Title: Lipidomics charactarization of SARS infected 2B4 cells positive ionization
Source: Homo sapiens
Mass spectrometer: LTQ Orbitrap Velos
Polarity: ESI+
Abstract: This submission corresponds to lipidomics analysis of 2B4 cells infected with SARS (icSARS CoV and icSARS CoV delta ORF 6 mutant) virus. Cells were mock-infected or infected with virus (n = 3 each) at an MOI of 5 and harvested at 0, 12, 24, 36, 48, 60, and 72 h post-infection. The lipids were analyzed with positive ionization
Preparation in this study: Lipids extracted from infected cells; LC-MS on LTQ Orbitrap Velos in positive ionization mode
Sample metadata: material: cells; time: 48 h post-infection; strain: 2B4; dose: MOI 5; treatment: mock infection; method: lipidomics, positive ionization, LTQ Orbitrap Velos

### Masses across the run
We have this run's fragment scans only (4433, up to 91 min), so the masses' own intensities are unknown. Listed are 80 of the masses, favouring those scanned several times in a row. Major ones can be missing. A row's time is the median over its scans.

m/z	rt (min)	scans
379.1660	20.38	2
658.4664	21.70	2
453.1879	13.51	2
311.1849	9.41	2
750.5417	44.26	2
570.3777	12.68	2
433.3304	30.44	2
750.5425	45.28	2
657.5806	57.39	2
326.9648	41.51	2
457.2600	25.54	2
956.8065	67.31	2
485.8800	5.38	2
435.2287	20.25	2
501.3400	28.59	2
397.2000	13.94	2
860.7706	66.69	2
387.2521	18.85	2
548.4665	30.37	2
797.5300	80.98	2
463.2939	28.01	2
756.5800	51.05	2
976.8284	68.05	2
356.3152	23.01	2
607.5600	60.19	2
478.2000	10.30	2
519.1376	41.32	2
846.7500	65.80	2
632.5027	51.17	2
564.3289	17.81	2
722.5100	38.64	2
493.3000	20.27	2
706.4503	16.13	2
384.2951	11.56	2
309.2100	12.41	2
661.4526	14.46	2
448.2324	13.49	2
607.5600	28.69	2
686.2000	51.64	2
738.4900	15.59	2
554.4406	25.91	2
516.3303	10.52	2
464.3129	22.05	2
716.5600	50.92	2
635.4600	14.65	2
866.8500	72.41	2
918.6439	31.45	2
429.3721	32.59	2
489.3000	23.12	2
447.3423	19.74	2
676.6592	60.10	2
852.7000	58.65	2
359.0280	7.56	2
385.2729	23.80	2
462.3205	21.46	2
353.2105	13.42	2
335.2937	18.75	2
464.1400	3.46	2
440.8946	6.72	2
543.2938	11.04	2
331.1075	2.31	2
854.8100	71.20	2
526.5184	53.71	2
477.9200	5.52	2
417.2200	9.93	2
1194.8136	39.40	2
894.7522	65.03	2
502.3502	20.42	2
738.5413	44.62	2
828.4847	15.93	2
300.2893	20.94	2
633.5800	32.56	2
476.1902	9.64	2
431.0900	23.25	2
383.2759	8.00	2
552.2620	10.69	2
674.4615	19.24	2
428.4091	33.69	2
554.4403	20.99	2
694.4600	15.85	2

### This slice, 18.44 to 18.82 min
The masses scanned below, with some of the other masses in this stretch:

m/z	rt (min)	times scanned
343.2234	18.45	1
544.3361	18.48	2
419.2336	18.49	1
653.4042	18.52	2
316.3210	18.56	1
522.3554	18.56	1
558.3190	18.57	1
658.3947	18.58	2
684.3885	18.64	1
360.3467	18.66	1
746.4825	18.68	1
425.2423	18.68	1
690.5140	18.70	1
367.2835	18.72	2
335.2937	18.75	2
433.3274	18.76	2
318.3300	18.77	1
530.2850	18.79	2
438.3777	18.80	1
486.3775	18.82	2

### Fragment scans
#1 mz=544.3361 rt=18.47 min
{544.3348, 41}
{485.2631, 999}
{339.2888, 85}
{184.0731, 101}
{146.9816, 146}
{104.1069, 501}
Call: [M+Na]+ of LPC 18:1, C26H52NO7P; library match, given at the level the spectrum supports. Compound class: lysophosphatidylcholine.
Peak assignments:
- 104.1069 = C5H14NO+
- 146.9816 = C2H5NaO4P+
- 339.2888 = C21H39O3+
- 485.2631 = C23H43NaO7P+ loss of C3H9N
- 544.3348 = C26H52NNaO7P+ precursor

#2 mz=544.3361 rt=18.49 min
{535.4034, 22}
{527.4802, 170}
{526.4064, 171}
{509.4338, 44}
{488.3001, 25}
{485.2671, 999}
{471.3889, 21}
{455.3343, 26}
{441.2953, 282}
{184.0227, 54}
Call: Ion formula probably C26H52NNaO7P+.

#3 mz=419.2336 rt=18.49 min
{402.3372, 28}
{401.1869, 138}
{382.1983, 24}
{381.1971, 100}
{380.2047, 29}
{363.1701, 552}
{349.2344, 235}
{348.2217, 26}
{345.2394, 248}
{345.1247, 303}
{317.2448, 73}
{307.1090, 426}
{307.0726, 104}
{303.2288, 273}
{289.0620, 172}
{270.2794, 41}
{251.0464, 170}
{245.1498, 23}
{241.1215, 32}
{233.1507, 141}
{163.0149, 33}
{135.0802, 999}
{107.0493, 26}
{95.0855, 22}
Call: Ion C24H36O4P+, likely [M+H]+ of C24H35O4P; structure open.

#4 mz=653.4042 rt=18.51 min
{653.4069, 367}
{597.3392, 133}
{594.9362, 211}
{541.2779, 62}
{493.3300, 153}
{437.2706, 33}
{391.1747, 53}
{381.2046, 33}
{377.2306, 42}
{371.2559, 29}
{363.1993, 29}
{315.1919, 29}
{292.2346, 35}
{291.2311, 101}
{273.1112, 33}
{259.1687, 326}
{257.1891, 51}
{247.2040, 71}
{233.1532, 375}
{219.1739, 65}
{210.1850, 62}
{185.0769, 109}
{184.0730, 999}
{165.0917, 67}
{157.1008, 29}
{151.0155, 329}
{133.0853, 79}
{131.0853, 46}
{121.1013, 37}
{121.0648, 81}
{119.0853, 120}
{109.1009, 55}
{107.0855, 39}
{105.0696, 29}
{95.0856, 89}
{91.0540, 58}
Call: Small ions: 121.0648 C8H9O+, 119.0853 C9H11+, 109.1009 C8H13+, 95.0856 C7H11+, 91.0540 C7H7+.

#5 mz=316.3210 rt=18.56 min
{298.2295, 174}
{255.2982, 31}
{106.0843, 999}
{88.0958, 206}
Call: Ion formula probably C19H42NO2+. This scan alone may not settle the call. Some main peaks are unassigned, so the spectrum may be mixed.

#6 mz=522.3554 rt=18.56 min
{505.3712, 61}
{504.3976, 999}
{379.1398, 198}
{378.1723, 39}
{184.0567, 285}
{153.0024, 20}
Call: Ion formula probably C26H53NO7P+. This scan alone may not settle the call. Some main peaks are unassigned, so the spectrum may be mixed.

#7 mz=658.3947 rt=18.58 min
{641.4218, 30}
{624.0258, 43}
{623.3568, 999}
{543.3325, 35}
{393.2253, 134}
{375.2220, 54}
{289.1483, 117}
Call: Ion C37H56NO9+, likely [M+NH4]+ of C37H52O9; structure open. Class: Benzene and substituted derivatives. This scan alone may not settle the call.
Peak assignments:
- 393.2253 = C22H33O6+
- 623.3568 = C37H51O8+ loss of H2O + NH3

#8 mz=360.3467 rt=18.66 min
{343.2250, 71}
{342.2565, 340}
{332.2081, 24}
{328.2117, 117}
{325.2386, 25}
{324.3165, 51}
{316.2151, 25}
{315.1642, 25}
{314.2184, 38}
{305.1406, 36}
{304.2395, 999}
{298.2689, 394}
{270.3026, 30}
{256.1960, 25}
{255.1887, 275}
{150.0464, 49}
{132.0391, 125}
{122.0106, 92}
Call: Ion formula probably C21H46NO3+. Some main peaks are unassigned, so the spectrum may be mixed.

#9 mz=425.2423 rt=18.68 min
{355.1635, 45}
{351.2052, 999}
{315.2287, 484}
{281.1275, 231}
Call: Ranked ion formulas (unconfirmed): C25H33N2O4+, score 0.71. If right, neutral C25H32N2O4, [M+H]+. If C25H33N2O4+: fragment formulas: 355.1635 C20H23N2O4+, 351.2052 C22H27N2O2+, 281.1275 C17H17N2O2+.

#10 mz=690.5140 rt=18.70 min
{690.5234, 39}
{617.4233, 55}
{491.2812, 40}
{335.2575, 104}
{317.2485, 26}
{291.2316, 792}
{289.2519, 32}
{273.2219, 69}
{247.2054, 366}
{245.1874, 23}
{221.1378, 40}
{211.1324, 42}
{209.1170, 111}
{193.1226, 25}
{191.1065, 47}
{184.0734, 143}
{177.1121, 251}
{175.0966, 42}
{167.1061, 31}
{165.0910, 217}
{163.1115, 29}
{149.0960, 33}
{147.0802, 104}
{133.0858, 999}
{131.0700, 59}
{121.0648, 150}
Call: Ion C37H72NO10+, likely [M+NH4]+ of C37H68O10; structure open. Class: Phenol ethers.
Structure candidates for C37H68O10 [M+NH4]+, most likely first:
- 13% CCCCCCCCCc1ccc(OCCOCCOCCOCCOCCOCCOCCOCCOCCOCCCC)cc1
- 7% CCCCCCCCCc1ccc(OCCOCCOCCOCCOCCOCCOCCOCCOCCOC(C)(C)C)cc1 (in silico)
- 80% something else
Peak assignments:
- 121.0648 = C8H9O+
- 131.0700 = C6H11O3+
- 147.0802 = C10H11O+
- 165.0910 = C10H13O2+
- 175.0966 = C8H15O4+
- 191.1065 = C12H15O2+
- 209.1170 = C12H17O3+
- 211.1324 = C12H19O3+
- 247.2054 = C17H27O+
- 273.2219 = C19H29O+
- 291.2316 = C19H31O2+
- 335.2575 = C21H35O3+
- 617.4233 = C33H61O10+ loss of C4H11N

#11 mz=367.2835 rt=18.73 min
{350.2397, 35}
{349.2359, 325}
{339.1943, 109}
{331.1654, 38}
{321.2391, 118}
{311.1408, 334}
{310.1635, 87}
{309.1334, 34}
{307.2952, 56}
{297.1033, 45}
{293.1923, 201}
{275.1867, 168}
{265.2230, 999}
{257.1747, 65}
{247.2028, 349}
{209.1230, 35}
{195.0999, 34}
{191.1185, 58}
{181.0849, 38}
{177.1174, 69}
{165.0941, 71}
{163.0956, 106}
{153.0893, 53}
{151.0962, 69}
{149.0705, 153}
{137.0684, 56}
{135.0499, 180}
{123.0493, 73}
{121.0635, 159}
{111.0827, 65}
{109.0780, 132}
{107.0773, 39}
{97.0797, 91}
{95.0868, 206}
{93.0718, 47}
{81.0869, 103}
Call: Ion formula probably C22H39O4+. This scan alone may not settle the call. Some main peaks are unassigned, so the spectrum may be mixed.

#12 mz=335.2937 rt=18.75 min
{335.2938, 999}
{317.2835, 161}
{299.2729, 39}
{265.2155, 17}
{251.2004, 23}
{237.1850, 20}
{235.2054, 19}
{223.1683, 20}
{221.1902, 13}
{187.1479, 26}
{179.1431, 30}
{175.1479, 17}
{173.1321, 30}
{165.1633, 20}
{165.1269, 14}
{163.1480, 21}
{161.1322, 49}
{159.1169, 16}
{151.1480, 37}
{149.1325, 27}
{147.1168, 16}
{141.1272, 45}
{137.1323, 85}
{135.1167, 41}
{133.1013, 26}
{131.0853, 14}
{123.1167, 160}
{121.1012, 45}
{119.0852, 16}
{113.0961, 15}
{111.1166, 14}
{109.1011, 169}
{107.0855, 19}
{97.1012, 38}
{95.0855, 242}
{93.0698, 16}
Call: Ion C22H39O2+, likely [M+H]+ of C22H38O2; structure open. Class: Fatty Acyls.
Peak assignments:
- 93.0698 = C7H9+
- 95.0855 = C7H11+
- 97.1012 = C7H13+
- 107.0855 = C8H11+
- 109.1011 = C8H13+
- 111.1166 = C8H15+
- 113.0961 = C7H13O+
- 119.0852 = C9H11+
- 121.1012 = C9H13+
- 123.1167 = C9H15+
- 131.0853 = C10H11+
- 133.1013 = C10H13+
- 135.1167 = C10H15+
- 137.1323 = C10H17+
- 141.1272 = C9H17O+
- 147.1168 = C11H15+
- 149.1325 = C11H17+
- 151.1480 = C11H19+
- 159.1169 = C12H15+
- 161.1322 = C12H17+
- 163.1480 = C12H19+
- 165.1269 = C11H17O+
- 165.1633 = C12H21+
- 173.1321 = C13H17+
- 175.1479 = C13H19+
- 179.1431 = C12H19O+
- 221.1902 = C15H25O+
- 223.1683 = C14H23O2+
- 235.2054 = C16H27O+
- 237.1850 = C15H25O2+ loss of C7H14
- 251.2004 = C16H27O2+ loss of C6H12
- 265.2155 = C17H29O2+ loss of C5H10
- 299.2729 = C22H35+ loss of 2 H2O
- 317.2835 = C22H37O+ loss of H2O
- 335.2938 = C22H39O2+ precursor

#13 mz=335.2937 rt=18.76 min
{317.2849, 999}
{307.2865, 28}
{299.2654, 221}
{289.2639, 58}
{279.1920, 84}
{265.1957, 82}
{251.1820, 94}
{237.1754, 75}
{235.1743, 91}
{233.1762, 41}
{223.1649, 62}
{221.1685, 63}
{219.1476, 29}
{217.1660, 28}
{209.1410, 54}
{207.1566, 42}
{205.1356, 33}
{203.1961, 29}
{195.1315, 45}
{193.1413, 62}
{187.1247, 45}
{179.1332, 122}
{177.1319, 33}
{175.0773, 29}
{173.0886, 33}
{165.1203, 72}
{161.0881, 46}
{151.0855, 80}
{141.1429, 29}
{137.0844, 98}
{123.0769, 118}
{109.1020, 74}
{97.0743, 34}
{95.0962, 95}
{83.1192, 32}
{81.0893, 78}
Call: Ion formula probably C22H39O2+.

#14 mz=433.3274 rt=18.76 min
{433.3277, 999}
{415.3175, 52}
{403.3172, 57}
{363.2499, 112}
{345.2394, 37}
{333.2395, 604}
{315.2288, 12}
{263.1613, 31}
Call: Ranked ion formulas (unconfirmed): C25H46NaO4+, score 0.30.

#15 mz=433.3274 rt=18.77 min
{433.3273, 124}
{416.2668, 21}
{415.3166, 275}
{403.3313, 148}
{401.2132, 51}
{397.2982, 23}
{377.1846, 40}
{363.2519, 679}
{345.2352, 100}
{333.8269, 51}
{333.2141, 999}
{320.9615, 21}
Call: Ranked ion formulas (unconfirmed): C22H45N2O6+, score 0.19. Precursor loses H2O to 415.3166.

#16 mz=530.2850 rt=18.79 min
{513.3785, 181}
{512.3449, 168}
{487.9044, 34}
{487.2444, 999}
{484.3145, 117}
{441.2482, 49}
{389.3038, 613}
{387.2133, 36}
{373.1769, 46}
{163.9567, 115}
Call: Ion C24H46NNaO8P+, likely [M+Na]+ of C24H46NO8P; structure open. Class: Glycerophospholipids. This scan alone may not settle the call.
Structure candidates for C24H46NO8P [M+Na]+, most likely first:
- 6% CCCCCCCCC=CCCCCCCCC(=O)OCC(COP(=O)(O)OCCN)OC=O (in silico)
- 4% CCCCCCCCC=CCCCCCCCC(=O)OC(COC=O)COP(=O)(O)OCCN (in silico)
- 90% something else
Peak assignments:
- 373.1769 = C18H30O6P+
- 487.2444 = C22H41NaO8P+ loss of C2H5N

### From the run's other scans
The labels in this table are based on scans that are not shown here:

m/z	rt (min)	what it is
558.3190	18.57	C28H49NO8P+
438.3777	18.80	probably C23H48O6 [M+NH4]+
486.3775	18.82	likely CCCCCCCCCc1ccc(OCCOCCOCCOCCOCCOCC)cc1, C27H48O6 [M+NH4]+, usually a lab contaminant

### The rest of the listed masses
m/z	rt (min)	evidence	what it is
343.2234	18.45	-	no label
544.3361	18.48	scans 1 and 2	putatively LPC 18:1, C26H52NO7P [M+Na]+
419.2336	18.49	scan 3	probably C24H35O4P [M+H]+
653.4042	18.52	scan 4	no label
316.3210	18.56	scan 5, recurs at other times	tentatively C19H42NO2+ (the spectrum may be mixed) (perhaps background, or a peak's tail)
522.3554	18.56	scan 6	tentatively C26H53NO7P+ (the spectrum may be mixed)
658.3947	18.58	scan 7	probably C37H52O9 [M+NH4]+
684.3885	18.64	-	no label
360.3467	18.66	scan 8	tentatively C21H46NO3+ (the spectrum may be mixed)
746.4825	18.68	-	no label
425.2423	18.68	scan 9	no label
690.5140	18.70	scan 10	probably C37H68O10 [M+NH4]+
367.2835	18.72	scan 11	tentatively C22H39O4+ (the spectrum may be mixed)
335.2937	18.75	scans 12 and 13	probably C22H38O2 [M+H]+
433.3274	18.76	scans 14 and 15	no label
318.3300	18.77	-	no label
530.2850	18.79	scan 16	probably C24H46NO8P [M+Na]+